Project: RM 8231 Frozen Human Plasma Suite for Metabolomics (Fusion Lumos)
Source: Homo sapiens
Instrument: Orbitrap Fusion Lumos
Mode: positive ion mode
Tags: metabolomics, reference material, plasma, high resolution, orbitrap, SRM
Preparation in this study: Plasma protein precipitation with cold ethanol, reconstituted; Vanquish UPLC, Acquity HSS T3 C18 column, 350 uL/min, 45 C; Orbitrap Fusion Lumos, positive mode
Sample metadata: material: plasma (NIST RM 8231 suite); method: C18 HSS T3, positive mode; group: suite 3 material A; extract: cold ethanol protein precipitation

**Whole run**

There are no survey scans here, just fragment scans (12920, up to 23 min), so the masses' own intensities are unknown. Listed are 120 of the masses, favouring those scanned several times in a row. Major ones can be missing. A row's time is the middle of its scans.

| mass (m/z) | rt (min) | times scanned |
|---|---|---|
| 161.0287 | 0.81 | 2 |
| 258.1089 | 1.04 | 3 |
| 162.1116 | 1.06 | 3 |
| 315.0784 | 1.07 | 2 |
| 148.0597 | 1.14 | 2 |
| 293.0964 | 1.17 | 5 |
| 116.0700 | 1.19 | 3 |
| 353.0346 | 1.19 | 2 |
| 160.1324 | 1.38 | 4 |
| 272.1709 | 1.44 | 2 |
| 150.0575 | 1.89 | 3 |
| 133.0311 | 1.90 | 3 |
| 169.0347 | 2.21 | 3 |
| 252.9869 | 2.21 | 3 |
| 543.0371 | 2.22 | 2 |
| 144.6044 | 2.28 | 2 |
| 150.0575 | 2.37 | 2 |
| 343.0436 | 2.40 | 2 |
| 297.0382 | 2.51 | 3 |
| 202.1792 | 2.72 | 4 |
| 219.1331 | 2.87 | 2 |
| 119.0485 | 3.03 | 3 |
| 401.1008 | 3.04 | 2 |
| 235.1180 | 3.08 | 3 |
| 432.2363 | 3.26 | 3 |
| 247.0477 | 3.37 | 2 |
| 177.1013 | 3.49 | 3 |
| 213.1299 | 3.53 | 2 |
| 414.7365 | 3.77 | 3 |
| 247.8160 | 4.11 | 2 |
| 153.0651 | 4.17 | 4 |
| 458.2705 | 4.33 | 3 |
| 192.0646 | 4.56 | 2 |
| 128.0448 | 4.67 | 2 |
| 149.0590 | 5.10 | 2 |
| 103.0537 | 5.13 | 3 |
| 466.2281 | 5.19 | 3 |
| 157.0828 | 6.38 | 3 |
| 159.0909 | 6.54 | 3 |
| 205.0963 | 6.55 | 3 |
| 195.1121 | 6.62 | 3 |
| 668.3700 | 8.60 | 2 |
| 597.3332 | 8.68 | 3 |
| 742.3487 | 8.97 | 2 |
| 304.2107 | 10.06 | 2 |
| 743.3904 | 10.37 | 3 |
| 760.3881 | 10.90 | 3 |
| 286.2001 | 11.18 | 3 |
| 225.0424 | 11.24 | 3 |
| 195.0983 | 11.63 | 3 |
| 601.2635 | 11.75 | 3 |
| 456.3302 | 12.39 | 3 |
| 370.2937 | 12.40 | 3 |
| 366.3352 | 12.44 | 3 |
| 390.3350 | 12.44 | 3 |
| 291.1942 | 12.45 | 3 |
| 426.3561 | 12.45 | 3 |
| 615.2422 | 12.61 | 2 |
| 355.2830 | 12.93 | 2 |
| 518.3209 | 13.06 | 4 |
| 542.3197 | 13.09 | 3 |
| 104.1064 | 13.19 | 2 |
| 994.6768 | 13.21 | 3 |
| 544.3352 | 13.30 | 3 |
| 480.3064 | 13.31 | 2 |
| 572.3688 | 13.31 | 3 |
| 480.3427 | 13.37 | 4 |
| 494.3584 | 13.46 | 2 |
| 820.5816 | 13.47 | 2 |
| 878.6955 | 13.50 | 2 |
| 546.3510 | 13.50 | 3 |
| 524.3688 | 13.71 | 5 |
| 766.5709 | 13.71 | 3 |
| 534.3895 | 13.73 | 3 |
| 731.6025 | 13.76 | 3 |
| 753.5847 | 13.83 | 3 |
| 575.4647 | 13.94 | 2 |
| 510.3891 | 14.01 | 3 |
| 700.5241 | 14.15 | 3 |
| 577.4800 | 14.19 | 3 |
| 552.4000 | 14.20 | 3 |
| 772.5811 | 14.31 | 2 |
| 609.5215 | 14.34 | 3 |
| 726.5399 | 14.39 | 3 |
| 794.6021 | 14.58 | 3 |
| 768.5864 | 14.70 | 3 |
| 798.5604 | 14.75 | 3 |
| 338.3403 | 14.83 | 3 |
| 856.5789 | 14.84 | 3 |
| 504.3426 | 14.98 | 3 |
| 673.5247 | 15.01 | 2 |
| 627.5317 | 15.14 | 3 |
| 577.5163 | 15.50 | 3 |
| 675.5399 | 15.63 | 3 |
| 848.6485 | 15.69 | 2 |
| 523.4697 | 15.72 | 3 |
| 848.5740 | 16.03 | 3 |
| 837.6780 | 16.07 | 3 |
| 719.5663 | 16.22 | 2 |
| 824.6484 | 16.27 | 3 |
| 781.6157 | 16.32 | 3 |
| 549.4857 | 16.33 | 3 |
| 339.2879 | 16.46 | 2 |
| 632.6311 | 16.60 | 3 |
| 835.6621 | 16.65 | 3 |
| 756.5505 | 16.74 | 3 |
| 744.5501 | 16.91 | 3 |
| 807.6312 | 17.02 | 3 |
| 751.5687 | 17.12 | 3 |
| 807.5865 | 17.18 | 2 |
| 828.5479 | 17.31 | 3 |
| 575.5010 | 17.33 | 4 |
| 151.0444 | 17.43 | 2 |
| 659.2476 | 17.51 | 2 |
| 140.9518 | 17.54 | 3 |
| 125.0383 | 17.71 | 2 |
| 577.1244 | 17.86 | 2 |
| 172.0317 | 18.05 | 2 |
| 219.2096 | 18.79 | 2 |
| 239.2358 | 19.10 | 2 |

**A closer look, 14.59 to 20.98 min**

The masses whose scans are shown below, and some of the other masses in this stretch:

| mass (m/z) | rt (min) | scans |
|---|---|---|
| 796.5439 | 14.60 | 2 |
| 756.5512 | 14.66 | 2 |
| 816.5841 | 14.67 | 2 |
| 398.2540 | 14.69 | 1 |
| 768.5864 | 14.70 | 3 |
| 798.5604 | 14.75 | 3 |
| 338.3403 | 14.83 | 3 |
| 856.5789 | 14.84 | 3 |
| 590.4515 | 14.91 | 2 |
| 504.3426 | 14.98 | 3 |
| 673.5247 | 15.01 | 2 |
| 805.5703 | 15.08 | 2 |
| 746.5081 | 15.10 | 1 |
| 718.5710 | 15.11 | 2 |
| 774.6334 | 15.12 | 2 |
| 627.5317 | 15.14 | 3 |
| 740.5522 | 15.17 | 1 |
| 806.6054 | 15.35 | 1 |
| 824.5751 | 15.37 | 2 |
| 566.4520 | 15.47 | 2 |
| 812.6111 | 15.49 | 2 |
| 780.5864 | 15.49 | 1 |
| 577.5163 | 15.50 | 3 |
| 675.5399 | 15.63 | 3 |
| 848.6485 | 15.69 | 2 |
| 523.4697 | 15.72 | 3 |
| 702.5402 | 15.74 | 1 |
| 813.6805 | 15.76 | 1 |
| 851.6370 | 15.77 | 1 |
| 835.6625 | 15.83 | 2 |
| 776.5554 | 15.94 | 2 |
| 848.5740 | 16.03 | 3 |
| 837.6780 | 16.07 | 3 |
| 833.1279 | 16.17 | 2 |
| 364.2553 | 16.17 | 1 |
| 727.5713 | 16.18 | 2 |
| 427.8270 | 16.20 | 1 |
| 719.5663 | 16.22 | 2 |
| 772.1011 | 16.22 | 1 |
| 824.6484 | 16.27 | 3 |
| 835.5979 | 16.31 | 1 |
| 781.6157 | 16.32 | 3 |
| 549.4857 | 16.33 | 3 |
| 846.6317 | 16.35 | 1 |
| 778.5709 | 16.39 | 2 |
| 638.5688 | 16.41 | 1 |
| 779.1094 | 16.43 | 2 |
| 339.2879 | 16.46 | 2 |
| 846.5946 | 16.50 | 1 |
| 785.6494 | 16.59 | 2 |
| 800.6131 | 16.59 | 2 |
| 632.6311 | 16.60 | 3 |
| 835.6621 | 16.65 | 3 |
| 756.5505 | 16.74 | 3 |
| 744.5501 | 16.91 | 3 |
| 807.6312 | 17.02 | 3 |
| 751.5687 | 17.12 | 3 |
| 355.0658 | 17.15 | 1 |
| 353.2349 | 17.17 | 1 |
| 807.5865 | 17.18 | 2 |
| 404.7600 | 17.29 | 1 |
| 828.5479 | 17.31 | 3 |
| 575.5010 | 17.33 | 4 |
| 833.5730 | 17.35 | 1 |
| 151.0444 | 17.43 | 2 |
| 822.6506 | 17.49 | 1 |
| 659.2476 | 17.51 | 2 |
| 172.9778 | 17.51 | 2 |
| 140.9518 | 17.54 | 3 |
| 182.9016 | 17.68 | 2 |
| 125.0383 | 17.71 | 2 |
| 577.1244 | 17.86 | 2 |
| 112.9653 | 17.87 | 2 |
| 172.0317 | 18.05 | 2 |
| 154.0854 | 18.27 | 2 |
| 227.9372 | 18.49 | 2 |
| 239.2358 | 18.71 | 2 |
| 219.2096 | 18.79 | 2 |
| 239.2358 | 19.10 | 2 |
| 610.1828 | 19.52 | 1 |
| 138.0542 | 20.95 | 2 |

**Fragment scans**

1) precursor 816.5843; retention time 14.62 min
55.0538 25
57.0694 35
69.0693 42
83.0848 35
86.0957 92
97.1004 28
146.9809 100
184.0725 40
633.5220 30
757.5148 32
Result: Ion formula probably C48H83NO7P+. Another ion of the same compound would help confirm this.
Annotated peaks:
  m/z 633.5220 C46H67N+•
  m/z 184.0725 C5H15NO4P+
  m/z 97.1004 C7H13+
  m/z 86.0957 C5H12N+
  m/z 83.0848 C6H11+
  m/z 69.0693 C5H9+
  m/z 57.0694 C4H9+
  m/z 55.0538 C4H7+

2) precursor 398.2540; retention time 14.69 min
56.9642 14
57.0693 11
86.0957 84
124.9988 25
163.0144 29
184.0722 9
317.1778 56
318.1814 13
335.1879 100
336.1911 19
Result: Fragments with one fitting formula: 86.0957 C5H12N+, 57.0693 C4H9+.

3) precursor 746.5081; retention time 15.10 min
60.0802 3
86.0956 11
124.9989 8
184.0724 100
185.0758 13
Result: Formula only (level 4): ion C43H73NO7P+; adduct uncertain.
Annotated peaks:
  m/z 184.0724 C5H15NO4P+
  m/z 124.9989 C2H6O4P+
  m/z 86.0956 C5H12N+

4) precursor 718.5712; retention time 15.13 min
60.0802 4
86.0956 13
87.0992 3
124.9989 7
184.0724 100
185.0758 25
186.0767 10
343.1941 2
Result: ether phosphatidylcholine; PC O-32:1; C40H80NO7P; [M+H]+.
Annotated peaks:
  m/z 184.0724 C5H15NO4P+
  m/z 124.9989 C2H6O4P+
  m/z 86.0956 C5H12N+

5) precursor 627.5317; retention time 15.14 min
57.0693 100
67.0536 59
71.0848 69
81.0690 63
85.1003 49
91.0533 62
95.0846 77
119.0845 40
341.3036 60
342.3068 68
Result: Formula only (level 4): ion C41H71O4+; adduct uncertain.
Annotated peaks:
  m/z 341.3036 C21H41O3+
  m/z 119.0845 C9H11+
  m/z 95.0846 C7H11+
  m/z 91.0533 C7H7+
  m/z 85.1003 C6H13+
  m/z 81.0690 C6H9+
  m/z 71.0848 C5H11+
  m/z 67.0536 C5H7+
  m/z 57.0693 C4H9+

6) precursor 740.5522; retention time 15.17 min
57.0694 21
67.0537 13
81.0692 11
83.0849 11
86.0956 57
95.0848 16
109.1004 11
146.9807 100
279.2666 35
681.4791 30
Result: Comes out with scan 4, and together they fit one molecule, C40H80NO7P, as [M+H]+ there and [M+Na]+ here. So this ion is probably C40H80NNaO7P+.
Annotated peaks:
  m/z 681.4791 C37H71NaO7P+ (C3H9N lost)
  m/z 279.2666 C19H35O+
  m/z 146.9807 C2H5NaO4P+
  m/z 109.1004 C8H13+
  m/z 95.0848 C7H11+
  m/z 86.0956 C5H12N+
  m/z 83.0849 C6H11+
  m/z 81.0692 C6H9+
  m/z 67.0537 C5H7+
  m/z 57.0694 C4H9+

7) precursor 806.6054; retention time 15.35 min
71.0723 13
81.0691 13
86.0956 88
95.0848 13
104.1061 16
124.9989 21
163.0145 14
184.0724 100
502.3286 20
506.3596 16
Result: The ion is best explained as C47H85NO7P+.
Annotated peaks:
  m/z 184.0724 C5H15NO4P+
  m/z 163.0145 C5H8O4P+
  m/z 124.9989 C2H6O4P+
  m/z 104.1061 C5H14NO+
  m/z 95.0848 C7H11+
  m/z 86.0956 C5H12N+
  m/z 81.0691 C6H9+

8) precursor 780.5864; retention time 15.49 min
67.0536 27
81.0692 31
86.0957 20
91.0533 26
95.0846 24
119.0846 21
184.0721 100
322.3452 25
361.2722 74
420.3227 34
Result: The ion is C45H83NO7P+. Likely class: Glycerophospholipids.
Annotated peaks:
  m/z 420.3227 C29H42NO+
  m/z 322.3452 C22H44N+
  m/z 184.0721 C5H15NO4P+
  m/z 119.0846 C9H11+
  m/z 95.0846 C7H11+
  m/z 91.0533 C7H7+
  m/z 86.0957 C5H12N+
  m/z 81.0692 C6H9+
  m/z 67.0536 C5H7+

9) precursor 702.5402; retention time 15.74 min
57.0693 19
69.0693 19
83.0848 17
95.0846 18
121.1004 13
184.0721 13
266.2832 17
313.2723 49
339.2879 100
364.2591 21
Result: The ion is C39H77NO7P+. Likely class: Glycerophospholipids.
Annotated peaks:
  m/z 364.2591 C18H39NO4P+
  m/z 339.2879 C21H39O3+
  m/z 313.2723 C19H37O3+
  m/z 184.0721 C5H15NO4P+
  m/z 121.1004 C9H13+
  m/z 95.0846 C7H11+
  m/z 83.0848 C6H11+
  m/z 69.0693 C5H9+
  m/z 57.0693 C4H9+

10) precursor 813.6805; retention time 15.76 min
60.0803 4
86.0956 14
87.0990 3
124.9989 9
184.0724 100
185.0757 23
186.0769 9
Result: Lipid: SM 42:2;O2 (C47H93N2O6P, [M+H]+).
Annotated peaks:
  m/z 184.0724 C5H15NO4P+
  m/z 124.9989 C2H6O4P+
  m/z 86.0956 C5H12N+

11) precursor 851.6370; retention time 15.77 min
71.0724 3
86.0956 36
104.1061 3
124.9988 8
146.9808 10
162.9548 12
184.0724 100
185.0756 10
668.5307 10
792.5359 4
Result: Elutes with scan 10, and together they fit one molecule, C47H93N2O6P, as [M+H]+ there and [M+K]+ here. [M+K]+ of SM 42:2;O2, C47H93N2O6P. Another ion of the same compound would help confirm this.
Annotated peaks:
  m/z 162.9548 C2H5KO4P+
  m/z 86.0956 C5H12N+

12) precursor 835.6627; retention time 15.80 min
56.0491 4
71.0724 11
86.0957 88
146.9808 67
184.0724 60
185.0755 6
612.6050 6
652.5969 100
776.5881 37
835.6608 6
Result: Elutes with scan 10, and the two masses fit one molecule, C47H93N2O6P, as [M+H]+ there and [M+Na]+ here. That would make the ion C47H93N2NaO6P+.
Annotated peaks:
  m/z 835.6608 precursor
  m/z 776.5881 C44H84NNaO6P+ (C3H9N lost)
  m/z 612.6050 C42H78NO+
  m/z 146.9808 C2H5NaO4P+
  m/z 86.0957 C5H12N+
  m/z 56.0491 C3H6N+

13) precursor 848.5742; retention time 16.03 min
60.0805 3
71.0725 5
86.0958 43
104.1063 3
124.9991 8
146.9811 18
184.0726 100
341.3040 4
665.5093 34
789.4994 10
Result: C48H83NO9P+; most likely C48H82NO9P as [M+H]+. No structure assigned. Likely class: Glycerophospholipids.
Annotated peaks:
  m/z 789.4994 C45H74O9P+ (C3H9N lost)
  m/z 665.5093 C43H69O5+ (C5H14NO4P lost)
  m/z 184.0726 C5H15NO4P+
  m/z 124.9991 C2H6O4P+
  m/z 86.0958 C5H12N+

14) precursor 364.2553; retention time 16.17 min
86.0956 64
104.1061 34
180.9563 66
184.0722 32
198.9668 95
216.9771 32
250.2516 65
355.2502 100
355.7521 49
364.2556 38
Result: Fragments with one fitting formula: 104.1061 C5H14NO+, 86.0956 C5H12N+.

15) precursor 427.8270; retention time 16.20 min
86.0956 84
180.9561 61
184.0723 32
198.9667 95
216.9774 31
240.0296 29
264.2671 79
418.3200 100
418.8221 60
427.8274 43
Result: Fragments with one fitting formula: 86.0956 C5H12N+.

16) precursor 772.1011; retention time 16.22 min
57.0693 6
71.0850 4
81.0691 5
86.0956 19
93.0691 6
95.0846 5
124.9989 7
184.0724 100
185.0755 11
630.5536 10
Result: Fragments with one fitting formula: 93.0691 C7H9+, 86.0956 C5H12N+, 81.0691 C6H9+, 57.0693 C4H9+.

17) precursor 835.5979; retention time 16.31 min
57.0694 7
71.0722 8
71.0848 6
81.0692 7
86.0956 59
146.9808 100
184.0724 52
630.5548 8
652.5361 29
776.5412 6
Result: The ion is C48H85NO8P+. Likely class: Glycerophospholipids. The selected precursor is its M+1 isotope peak.

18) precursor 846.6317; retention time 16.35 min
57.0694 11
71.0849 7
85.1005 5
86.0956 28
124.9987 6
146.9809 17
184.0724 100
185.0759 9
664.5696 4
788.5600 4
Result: The ion is C48H90NNaO7P+. Likely class: Glycerophospholipids. Another ion of the same compound would help confirm this.
Annotated peaks:
  m/z 664.5696 C39H80NNaO3P+ (C9H10O4 lost)
  m/z 146.9809 C2H5NaO4P+
  m/z 86.0956 C5H12N+
  m/z 85.1005 C6H13+
  m/z 71.0849 C5H11+
  m/z 57.0694 C4H9+

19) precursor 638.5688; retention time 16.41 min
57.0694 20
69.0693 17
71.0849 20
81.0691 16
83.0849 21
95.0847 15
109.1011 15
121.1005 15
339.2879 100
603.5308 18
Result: DG 18:1_18:1, C39H72O5, [M+NH4]+; diacylglycerol by its class-specific fragments. Chain lengths come from the fragments; sn-positions and double-bond positions are open.
Annotated peaks:
  m/z 603.5308 C39H71O4+ (H2O + NH3 lost)
  m/z 339.2879 C21H39O3+
  m/z 121.1005 C9H13+
  m/z 109.1011 C8H13+
  m/z 95.0847 C7H11+
  m/z 83.0849 C6H11+
  m/z 81.0691 C6H9+
  m/z 71.0849 C5H11+
  m/z 69.0693 C5H9+
  m/z 57.0694 C4H9+

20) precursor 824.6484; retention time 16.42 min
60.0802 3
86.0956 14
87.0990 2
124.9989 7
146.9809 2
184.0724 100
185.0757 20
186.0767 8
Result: [M+H]+ of PC O-40:4, C48H90NO7P.
Annotated peaks:
  m/z 184.0724 C5H15NO4P+
  m/z 124.9989 C2H6O4P+
  m/z 86.0956 C5H12N+

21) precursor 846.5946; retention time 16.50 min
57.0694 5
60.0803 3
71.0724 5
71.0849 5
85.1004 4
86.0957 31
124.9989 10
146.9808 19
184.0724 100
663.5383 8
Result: C49H85NO8P+; most likely C49H84NO8P as [M+H]+. No structure assigned.
Annotated peaks:
  m/z 184.0724 C5H15NO4P+
  m/z 124.9989 C2H6O4P+
  m/z 86.0957 C5H12N+
  m/z 85.1004 C6H13+
  m/z 71.0849 C5H11+
  m/z 57.0694 C4H9+

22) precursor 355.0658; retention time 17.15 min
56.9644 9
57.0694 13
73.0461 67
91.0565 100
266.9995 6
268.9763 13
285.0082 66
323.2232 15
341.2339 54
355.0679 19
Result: Likely metal adduct ion.

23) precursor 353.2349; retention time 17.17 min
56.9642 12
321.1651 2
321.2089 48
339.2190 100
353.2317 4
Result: Neutral losses: CH4O to 321.2089. Candidate ion formulas, none certain: C18H33N4OS+, score 0.35.

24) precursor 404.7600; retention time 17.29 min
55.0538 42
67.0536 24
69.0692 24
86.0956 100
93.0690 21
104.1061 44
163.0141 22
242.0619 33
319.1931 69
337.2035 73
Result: Fragments with one fitting formula: 104.1061 C5H14NO+, 93.0690 C7H9+, 86.0956 C5H12N+, 69.0692 C5H9+, 67.0536 C5H7+, 55.0538 C4H7+.

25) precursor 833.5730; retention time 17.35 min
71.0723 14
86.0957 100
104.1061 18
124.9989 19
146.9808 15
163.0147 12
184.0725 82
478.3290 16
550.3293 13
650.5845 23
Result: Fragments with one fitting formula: 104.1061 C5H14NO+, 86.0957 C5H12N+.

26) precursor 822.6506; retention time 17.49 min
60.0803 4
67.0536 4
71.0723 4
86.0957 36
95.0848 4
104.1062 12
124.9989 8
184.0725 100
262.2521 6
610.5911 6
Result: Fragments with one fitting formula: 104.1062 C5H14NO+, 86.0957 C5H12N+.

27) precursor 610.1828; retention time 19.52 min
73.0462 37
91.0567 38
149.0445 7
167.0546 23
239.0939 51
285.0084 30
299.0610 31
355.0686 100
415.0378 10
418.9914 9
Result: Likely siloxane background ion.

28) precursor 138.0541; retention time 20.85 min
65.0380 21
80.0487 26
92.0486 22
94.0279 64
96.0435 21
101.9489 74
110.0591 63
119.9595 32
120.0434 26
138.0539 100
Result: The ion is C7H8NO2+.
Annotated peaks:
  m/z 138.0539 precursor
  m/z 120.0434 C7H6NO+ (H2O lost)
  m/z 110.0591 C6H8NO+ (CO lost)
  m/z 96.0435 C5H6NO+ (C2H2O lost)
  m/z 94.0279 C5H4NO+ (C2H4O lost)
  m/z 92.0486 C6H6N+ (CH2O2 lost)
  m/z 80.0487 C5H6N+ (C2H2O2 lost)
  m/z 65.0380 C5H5+ (C2H3NO2 lost)

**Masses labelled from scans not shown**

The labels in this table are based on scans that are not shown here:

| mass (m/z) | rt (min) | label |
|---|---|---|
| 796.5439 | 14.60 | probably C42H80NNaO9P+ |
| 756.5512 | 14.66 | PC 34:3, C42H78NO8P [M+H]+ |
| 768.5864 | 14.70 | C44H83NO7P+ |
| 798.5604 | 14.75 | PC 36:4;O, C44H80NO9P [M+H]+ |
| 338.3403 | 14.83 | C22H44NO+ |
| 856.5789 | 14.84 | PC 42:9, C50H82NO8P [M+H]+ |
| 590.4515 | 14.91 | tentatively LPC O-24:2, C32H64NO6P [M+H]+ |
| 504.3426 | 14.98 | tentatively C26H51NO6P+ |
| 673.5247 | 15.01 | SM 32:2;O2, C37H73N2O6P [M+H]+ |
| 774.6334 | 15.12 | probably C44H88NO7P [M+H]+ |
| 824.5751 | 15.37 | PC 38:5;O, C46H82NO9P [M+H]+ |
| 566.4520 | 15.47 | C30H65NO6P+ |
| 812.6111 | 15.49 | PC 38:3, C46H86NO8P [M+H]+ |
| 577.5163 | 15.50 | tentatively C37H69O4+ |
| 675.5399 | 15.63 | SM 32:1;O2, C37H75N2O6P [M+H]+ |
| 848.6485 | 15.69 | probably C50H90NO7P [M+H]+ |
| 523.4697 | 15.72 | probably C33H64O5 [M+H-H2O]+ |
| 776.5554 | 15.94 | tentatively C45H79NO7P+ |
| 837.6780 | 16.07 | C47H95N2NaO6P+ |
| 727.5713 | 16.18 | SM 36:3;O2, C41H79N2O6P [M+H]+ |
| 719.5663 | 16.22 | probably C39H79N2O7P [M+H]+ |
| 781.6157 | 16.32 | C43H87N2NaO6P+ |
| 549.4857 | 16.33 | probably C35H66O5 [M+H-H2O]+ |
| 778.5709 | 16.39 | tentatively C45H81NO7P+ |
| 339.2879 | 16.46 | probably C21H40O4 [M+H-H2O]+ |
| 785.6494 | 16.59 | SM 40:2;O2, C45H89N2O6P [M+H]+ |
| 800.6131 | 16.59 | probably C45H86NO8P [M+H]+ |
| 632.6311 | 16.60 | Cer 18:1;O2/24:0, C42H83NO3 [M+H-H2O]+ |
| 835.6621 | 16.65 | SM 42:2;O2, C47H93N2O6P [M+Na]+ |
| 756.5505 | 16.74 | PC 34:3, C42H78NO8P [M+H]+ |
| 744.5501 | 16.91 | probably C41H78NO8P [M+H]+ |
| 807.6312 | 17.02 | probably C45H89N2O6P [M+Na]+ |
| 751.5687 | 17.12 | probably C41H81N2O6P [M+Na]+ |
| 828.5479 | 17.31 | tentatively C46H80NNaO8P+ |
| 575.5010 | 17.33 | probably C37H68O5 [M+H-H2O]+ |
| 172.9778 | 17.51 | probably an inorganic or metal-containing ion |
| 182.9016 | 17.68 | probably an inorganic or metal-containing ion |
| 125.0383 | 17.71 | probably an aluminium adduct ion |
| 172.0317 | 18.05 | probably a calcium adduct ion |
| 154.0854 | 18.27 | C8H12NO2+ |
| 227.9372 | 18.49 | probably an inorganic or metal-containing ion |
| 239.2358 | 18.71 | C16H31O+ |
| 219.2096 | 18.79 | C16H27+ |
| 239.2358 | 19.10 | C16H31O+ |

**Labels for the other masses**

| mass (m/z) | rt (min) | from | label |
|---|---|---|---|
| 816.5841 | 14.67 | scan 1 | tentatively C48H83NO7P+ |
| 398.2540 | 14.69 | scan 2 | unassigned |
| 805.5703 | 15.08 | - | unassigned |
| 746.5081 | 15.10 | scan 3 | C43H73NO7P+ |
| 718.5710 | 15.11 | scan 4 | PC O-32:1, C40H80NO7P [M+H]+ |
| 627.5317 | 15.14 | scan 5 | C41H71O4+ |
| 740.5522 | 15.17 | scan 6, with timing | probably [M+Na]+ of the molecule that gives 718.5710 (PC O-32:1) |
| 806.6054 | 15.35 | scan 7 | C47H85NO7P+ |
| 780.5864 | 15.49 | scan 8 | C45H83NO7P+ |
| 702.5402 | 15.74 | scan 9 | C39H77NO7P+ |
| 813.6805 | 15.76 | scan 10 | SM 42:2;O2, C47H93N2O6P [M+H]+ |
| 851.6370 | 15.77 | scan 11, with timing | probably [M+K]+ of the molecule that gives 813.6805 (SM 42:2;O2) |
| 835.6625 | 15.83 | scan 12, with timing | probably [M+Na]+ of the molecule that gives 813.6805 (SM 42:2;O2) |
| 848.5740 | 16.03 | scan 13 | probably C48H82NO9P [M+H]+ |
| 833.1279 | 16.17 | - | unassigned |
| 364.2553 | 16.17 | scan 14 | unassigned |
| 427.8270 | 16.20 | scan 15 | unassigned |
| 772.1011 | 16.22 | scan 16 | unassigned |
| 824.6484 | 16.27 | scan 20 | PC O-40:4, C48H90NO7P [M+H]+ |
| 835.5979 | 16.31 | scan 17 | perhaps an isotope peak of C48H85NO8P+ |
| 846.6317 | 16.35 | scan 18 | probably C48H90NNaO7P+ |
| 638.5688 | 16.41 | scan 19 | DG 18:1_18:1, C39H72O5 [M+NH4]+ |
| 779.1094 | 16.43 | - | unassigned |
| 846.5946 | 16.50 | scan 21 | probably C49H84NO8P [M+H]+ |
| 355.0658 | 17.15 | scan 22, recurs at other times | probably a metal adduct ion (perhaps background, or a peak's tail) |
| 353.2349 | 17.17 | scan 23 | unassigned |
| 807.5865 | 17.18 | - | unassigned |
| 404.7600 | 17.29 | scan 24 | unassigned |
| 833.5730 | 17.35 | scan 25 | unassigned |
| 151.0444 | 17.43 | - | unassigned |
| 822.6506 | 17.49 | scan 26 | unassigned |
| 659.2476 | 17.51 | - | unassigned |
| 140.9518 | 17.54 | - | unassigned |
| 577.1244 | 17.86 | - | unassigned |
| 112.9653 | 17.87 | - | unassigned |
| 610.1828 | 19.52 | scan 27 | probably a siloxane background ion |
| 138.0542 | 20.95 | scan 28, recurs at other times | C7H8NO2+ (perhaps background, or a peak's tail) |

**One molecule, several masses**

- At 15.11 min, 2 masses probably come from one molecule, PC O-32:1 (C40H80NO7P): 718.5710 [M+H]+ and 740.5522 [M+Na]+.
- At 15.76 min, 3 masses probably come from one molecule, SM 42:2;O2 (C47H93N2O6P): 813.6805 [M+H]+, 835.6625 [M+Na]+ and 851.6370 [M+K]+.